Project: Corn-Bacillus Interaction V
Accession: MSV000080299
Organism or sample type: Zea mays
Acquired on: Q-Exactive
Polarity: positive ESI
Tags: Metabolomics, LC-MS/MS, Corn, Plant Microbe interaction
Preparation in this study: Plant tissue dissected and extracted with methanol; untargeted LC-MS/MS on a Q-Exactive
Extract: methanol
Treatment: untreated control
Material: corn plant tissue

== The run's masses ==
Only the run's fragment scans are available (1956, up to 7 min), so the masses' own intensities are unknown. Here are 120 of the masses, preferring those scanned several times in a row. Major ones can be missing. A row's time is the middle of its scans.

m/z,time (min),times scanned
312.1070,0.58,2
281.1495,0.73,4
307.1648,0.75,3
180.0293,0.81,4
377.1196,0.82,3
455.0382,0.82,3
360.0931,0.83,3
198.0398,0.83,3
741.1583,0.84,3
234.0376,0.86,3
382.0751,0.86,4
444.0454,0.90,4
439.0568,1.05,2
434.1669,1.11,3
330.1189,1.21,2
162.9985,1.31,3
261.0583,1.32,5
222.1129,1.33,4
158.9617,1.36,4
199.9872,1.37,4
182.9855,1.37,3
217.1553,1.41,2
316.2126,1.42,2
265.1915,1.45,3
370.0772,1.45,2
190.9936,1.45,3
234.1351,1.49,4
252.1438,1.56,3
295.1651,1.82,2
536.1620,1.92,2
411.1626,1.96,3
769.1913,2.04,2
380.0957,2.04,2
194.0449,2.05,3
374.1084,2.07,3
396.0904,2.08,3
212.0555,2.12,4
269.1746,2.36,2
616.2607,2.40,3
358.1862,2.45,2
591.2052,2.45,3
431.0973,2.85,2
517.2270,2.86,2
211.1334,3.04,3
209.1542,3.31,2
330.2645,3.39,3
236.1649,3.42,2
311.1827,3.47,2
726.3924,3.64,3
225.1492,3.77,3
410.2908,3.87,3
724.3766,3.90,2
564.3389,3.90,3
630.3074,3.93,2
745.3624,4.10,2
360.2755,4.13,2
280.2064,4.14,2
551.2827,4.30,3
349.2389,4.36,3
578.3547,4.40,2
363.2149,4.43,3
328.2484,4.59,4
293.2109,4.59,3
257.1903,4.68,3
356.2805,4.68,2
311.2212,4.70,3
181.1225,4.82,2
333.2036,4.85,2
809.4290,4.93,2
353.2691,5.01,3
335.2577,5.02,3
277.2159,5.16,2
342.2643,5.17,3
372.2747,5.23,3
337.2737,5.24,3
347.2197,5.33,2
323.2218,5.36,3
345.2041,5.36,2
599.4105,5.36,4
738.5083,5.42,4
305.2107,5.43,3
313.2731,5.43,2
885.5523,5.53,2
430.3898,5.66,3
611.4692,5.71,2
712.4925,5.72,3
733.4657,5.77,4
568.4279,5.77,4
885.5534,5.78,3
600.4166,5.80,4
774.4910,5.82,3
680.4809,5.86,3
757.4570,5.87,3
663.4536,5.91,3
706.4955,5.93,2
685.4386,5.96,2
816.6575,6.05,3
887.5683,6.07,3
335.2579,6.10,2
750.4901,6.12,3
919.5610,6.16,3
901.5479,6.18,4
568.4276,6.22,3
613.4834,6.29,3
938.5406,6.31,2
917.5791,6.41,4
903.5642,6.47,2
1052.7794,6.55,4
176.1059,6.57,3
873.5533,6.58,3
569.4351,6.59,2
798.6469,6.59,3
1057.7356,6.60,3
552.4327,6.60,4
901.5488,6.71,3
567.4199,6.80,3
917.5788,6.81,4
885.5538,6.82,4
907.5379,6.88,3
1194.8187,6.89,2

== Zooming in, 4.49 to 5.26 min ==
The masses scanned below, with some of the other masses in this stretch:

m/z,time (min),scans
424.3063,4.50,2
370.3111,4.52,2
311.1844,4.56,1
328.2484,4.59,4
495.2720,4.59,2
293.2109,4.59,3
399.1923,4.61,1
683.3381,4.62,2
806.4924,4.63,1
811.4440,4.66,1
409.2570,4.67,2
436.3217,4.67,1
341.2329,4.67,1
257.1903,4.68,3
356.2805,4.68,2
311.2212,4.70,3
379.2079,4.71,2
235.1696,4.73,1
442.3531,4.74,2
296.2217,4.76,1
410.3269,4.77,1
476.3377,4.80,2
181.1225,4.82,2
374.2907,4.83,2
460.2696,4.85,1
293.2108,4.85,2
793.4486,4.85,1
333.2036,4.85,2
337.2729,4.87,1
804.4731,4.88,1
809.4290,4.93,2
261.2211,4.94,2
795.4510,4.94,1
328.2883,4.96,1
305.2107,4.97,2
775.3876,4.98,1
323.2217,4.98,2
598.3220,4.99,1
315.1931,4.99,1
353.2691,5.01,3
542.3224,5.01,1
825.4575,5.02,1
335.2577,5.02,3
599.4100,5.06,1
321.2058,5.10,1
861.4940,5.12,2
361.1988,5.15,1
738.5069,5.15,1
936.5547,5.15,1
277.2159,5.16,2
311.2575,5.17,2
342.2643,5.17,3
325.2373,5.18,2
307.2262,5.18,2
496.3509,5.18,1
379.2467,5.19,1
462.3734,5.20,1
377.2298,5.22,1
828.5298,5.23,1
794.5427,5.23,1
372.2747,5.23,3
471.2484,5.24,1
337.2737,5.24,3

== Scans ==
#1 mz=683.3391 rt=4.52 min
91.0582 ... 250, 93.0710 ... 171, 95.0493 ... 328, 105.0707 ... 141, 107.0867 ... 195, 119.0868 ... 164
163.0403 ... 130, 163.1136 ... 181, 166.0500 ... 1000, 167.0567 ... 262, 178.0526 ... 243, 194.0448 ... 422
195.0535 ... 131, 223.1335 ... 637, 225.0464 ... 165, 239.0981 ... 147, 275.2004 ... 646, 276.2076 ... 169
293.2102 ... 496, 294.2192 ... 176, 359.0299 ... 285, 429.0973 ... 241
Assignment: Fragments with one fitting formula: 105.0707 C8H9+, 95.0493 C6H7O+.

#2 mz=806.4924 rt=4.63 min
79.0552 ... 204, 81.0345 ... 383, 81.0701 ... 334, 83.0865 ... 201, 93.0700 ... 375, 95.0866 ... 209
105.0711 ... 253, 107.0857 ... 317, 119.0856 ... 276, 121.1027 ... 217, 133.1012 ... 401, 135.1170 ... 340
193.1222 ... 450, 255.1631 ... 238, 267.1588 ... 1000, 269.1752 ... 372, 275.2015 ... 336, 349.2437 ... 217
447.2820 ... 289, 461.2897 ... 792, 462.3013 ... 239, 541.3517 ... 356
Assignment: Fragments with one fitting formula: 135.1170 C10H15+, 119.0856 C9H11+, 107.0857 C8H11+, 93.0700 C7H9+, 81.0701 C6H9+.

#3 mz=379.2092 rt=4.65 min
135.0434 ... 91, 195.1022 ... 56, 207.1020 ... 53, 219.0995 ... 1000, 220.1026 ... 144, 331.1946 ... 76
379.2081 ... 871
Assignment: Composition C19H32NaO6+; not identified further. This ion alone may not settle the call.

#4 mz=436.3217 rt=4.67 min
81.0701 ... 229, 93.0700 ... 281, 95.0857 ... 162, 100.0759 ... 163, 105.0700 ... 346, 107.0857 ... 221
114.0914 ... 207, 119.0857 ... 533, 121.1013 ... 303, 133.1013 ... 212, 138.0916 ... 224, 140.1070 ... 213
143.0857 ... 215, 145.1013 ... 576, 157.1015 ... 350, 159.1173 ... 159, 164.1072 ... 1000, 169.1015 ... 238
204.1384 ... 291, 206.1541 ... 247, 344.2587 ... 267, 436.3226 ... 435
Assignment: Level 4: C29H42NO2+.

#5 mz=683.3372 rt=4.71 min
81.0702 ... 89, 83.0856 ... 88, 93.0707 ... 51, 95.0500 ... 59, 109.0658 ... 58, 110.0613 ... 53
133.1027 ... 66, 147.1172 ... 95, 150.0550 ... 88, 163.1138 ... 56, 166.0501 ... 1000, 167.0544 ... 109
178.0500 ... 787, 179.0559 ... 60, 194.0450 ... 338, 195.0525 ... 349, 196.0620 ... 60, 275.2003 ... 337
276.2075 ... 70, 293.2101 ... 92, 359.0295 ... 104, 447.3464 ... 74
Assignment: Fragments with one fitting formula: 147.1172 C11H15+, 95.0500 C6H7O+, 93.0707 C7H9+, 83.0856 C6H11+, 81.0702 C6H9+.

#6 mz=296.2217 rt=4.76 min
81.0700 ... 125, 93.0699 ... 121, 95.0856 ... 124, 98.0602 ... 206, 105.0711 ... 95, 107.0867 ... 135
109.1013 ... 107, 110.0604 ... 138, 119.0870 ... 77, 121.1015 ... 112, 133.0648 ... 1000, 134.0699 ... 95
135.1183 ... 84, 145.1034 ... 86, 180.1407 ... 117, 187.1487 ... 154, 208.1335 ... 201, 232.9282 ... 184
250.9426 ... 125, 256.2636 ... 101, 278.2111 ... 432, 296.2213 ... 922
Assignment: Composition C17H30NO3+; not identified further.

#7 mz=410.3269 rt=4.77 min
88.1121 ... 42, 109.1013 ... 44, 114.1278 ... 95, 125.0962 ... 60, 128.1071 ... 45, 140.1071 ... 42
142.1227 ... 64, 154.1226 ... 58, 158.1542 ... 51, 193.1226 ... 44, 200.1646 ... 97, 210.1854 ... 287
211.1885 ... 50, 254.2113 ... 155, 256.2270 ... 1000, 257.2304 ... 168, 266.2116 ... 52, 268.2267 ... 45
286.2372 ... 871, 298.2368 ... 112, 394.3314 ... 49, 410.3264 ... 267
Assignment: Fragment formulas: 286.2372 C16H32NO3+, 256.2270 C15H30NO2+, 254.2113 C15H28NO2+, 210.1854 C13H24NO+. Ion C24H44NO4+, likely [M+H]+ of C24H43NO4; structure open.

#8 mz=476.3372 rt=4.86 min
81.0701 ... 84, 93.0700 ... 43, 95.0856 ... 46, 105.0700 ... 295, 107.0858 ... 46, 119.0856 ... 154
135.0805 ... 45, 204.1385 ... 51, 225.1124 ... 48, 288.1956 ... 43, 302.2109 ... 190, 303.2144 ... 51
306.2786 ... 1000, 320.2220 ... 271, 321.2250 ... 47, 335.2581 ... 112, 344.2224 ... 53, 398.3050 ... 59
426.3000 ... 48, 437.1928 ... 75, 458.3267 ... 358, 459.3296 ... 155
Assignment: Peaks explained: 458.3267 C28H44NO4+, 306.2786 C20H36NO+, 105.0700 C8H9+. Composition C28H46NO5+; not identified further.

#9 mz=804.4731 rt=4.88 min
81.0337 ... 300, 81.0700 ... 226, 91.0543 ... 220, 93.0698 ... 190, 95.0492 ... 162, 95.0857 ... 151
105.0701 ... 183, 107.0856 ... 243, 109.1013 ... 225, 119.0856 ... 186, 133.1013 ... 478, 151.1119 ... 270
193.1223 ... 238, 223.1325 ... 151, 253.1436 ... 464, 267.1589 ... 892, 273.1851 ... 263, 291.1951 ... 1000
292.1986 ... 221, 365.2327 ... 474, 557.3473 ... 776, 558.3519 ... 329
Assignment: Fragments with one fitting formula: 151.1119 C10H15O+, 109.1013 C8H13+, 107.0856 C8H11+, 81.0700 C6H9+, 81.0337 C5H5O+.

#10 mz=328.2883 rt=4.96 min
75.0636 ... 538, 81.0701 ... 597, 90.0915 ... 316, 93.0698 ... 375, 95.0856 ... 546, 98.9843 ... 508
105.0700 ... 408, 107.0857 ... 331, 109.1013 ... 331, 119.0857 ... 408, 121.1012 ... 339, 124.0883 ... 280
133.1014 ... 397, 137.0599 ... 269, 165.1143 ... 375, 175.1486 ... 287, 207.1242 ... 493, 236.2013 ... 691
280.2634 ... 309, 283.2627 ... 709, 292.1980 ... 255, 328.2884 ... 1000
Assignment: Fragments with one fitting formula: 119.0857 C9H11+, 105.0700 C8H9+, 95.0856 C7H11+, 93.0698 C7H9+, 81.0701 C6H9+.

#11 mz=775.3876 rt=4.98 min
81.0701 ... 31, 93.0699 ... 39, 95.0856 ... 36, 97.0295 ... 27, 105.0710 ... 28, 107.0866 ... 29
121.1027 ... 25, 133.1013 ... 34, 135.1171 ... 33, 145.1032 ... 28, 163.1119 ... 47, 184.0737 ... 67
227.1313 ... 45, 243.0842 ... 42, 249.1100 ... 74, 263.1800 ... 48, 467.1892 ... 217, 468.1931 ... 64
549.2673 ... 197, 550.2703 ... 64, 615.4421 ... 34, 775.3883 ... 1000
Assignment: Fragments with one fitting formula: 163.1119 C11H15O+, 135.1171 C10H15+, 95.0856 C7H11+, 93.0699 C7H9+, 81.0701 C6H9+.

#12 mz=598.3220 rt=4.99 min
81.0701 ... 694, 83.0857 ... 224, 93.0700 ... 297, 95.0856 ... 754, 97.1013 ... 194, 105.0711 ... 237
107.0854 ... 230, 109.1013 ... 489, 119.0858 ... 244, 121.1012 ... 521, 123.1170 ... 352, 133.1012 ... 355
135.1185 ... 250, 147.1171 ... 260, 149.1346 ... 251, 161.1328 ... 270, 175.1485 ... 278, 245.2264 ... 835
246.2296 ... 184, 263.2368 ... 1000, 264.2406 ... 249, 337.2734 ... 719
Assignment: Tentatively the lipid SQMG 18:2 (C27H48O11S, [M+NH4]+).

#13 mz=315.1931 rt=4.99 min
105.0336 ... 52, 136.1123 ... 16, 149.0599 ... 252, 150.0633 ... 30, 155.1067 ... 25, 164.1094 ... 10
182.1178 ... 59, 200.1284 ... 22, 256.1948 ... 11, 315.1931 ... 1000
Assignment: Composition C18H28NaO3+; not identified further. This ion alone may not settle the call.

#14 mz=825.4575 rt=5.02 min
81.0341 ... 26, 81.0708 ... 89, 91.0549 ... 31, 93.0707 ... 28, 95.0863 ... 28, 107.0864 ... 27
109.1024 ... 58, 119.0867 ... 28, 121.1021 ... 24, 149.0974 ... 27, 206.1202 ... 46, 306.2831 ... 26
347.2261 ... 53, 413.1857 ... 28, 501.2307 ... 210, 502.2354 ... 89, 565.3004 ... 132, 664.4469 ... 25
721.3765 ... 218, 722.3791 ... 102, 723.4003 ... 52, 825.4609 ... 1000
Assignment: Fragments with one fitting formula: 107.0864 C8H11+, 95.0863 C7H11+, 93.0707 C7H9+, 91.0549 C7H7+, 81.0708 C6H9+.

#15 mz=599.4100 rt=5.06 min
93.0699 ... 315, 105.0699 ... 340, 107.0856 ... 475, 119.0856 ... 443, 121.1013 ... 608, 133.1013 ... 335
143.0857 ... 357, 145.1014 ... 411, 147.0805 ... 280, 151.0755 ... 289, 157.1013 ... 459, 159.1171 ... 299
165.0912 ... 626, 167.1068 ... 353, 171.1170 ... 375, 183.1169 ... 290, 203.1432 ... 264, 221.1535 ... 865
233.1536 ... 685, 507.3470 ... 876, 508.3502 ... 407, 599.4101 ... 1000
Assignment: Composition C40H55O4+; not identified further.

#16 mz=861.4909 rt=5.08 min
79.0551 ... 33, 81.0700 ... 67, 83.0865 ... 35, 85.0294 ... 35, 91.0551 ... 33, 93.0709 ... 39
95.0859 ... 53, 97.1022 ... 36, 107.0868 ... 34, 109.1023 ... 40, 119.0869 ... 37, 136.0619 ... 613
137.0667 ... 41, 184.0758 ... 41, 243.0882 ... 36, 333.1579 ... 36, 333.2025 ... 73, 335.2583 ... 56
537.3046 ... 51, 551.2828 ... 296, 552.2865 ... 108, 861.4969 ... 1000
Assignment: Fragments with one fitting formula: 136.0619 C5H6N5+, 95.0859 C7H11+, 91.0551 C7H7+, 81.0700 C6H9+, 79.0551 C6H7+.

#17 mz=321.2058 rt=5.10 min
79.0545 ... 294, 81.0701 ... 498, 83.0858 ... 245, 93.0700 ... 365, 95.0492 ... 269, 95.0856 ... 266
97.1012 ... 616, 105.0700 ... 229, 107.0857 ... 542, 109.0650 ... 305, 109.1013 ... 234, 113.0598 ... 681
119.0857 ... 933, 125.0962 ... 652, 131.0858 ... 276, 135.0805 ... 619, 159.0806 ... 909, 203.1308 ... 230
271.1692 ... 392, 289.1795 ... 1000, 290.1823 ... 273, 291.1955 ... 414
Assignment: Peaks explained: 289.1795 C18H25O3+, 159.0806 C11H11O+, 119.0857 C9H11+, 113.0598 C6H9O2+. Ion C19H29O4+, likely [M+H]+ of C19H28O4; structure open.

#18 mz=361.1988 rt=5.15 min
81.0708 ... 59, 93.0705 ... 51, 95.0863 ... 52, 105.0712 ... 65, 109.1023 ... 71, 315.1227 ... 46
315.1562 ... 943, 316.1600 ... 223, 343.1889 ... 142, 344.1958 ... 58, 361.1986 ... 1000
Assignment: Ion C19H30NaO5+, likely [M+Na]+ of C19H30O5; structure open.

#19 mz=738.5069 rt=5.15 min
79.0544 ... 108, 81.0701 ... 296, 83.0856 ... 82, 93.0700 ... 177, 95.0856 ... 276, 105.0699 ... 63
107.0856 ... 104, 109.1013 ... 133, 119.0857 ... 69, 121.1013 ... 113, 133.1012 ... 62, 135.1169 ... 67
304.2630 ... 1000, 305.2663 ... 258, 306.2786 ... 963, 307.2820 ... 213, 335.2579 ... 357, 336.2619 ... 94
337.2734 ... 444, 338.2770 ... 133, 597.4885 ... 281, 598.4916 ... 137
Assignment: Ion C41H73NO8P+, likely [M+H]+ of C41H72NO8P; structure open.

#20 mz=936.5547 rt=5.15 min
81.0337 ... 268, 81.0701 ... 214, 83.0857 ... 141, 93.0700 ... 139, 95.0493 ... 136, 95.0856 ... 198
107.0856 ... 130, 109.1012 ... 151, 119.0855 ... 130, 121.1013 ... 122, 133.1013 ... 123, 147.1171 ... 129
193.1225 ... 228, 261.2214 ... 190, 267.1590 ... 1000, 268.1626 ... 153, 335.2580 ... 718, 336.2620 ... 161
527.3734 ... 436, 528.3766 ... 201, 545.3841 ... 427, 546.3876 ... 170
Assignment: Fragments with one fitting formula: 109.1012 C8H13+, 95.0856 C7H11+, 83.0857 C6H11+, 81.0701 C6H9+, 81.0337 C5H5O+.

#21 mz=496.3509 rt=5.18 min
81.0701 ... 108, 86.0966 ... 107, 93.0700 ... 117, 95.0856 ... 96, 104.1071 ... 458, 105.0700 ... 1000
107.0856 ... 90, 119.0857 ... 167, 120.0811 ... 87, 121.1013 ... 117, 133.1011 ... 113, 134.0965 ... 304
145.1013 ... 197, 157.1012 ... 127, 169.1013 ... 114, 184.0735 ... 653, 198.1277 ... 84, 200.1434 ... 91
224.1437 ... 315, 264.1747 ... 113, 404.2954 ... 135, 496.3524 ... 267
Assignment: Fragments with one fitting formula: 145.1013 C11H13+, 134.0965 C9H12N+, 119.0857 C9H11+, 105.0700 C8H9+, 104.1071 C5H14NO+.

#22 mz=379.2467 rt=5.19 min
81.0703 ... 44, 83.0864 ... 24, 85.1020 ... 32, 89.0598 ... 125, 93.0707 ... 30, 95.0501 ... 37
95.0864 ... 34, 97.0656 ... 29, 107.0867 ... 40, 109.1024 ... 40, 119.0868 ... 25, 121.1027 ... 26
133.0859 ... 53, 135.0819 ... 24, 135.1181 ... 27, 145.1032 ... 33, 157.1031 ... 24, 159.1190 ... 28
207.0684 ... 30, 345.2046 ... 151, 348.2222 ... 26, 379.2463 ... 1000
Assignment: Peaks explained: 95.0501 C6H7O+, 81.0703 C6H9+. Ion C20H36NaO5+, likely [M+Na]+ of C20H36O5; structure open.

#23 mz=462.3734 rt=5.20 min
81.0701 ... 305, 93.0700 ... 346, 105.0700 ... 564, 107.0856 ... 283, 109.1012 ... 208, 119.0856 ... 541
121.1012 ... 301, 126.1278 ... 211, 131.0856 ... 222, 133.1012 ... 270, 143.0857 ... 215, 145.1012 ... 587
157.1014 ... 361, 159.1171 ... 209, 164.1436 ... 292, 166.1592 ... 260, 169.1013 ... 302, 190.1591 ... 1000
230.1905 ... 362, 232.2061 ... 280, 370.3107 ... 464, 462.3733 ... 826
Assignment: Assigned product ions: 190.1591 C13H20N+, 145.1012 C11H13+, 105.0700 C8H9+. Ion C32H48NO+; neutral C32H47NO, RDBE 10; structure open.

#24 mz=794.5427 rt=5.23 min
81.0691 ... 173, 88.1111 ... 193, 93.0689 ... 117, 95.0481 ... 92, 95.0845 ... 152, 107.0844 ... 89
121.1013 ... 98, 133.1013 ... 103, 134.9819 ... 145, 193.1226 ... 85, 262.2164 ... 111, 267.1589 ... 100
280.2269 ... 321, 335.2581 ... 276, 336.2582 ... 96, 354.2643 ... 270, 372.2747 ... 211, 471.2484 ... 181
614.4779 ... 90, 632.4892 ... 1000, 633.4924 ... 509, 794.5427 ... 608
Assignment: Mass differences fit C6H10O5 to 632.4892.

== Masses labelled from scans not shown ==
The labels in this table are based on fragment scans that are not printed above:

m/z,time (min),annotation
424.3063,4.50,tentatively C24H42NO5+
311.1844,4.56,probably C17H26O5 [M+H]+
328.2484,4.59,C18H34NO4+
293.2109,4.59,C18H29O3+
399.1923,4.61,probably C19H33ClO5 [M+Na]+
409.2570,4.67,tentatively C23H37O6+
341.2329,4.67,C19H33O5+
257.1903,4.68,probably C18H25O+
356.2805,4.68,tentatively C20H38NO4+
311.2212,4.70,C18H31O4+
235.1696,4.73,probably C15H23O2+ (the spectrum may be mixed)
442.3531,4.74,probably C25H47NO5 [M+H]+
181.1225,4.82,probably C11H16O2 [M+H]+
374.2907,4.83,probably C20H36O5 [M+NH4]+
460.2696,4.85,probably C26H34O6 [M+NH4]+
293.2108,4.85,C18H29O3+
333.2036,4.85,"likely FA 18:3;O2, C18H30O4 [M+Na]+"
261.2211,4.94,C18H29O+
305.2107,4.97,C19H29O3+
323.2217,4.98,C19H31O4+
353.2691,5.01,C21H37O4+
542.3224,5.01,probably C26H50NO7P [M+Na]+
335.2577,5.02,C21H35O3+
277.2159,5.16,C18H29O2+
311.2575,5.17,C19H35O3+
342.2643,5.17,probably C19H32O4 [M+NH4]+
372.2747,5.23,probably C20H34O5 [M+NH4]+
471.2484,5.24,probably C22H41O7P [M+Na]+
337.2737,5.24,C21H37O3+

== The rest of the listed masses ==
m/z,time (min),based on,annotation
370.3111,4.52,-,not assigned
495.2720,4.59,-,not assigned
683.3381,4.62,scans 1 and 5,not assigned
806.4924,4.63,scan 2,not assigned
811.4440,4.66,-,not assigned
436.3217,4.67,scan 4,C29H42NO2+
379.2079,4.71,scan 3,probably C19H32NaO6+
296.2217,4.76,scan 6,C17H30NO3+
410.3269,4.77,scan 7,probably C24H43NO4 [M+H]+
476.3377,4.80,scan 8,C28H46NO5+
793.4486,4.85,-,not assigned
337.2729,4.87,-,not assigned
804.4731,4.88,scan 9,not assigned
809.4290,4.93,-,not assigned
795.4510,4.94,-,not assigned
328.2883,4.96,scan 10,not assigned
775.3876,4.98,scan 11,not assigned
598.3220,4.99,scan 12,"tentatively SQMG 18:2, C27H48O11S [M+NH4]+"
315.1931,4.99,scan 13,probably C18H28NaO3+
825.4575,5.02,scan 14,not assigned
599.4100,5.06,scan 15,C40H55O4+
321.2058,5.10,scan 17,probably C19H28O4 [M+H]+
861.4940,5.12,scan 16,not assigned
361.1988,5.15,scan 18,probably C19H30O5 [M+Na]+
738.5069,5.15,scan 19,probably C41H72NO8P [M+H]+
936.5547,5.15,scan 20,not assigned
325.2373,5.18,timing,probably [M+H]+ of the molecule that gives 342.2643 (C19H32O4)
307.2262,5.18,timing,probably [M+H-H2O]+ of the molecule that gives 342.2643 (C19H32O4)
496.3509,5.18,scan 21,not assigned
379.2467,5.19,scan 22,probably C20H36O5 [M+Na]+
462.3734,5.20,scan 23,C32H48NO+
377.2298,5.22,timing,probably [M+Na]+ of the molecule that gives 372.2747 (C20H34O5)
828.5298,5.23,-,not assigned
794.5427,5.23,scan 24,not assigned

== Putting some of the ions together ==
- At 5.17 min, 3 masses probably come from one molecule, C19H32O4: 342.2643 [M+NH4]+, 325.2373 [M+H]+ and 307.2262 [M+H-H2O]+.
- At 5.23 min, 2 masses probably come from one molecule, C20H34O5: 372.2747 [M+NH4]+ and 377.2298 [M+Na]+.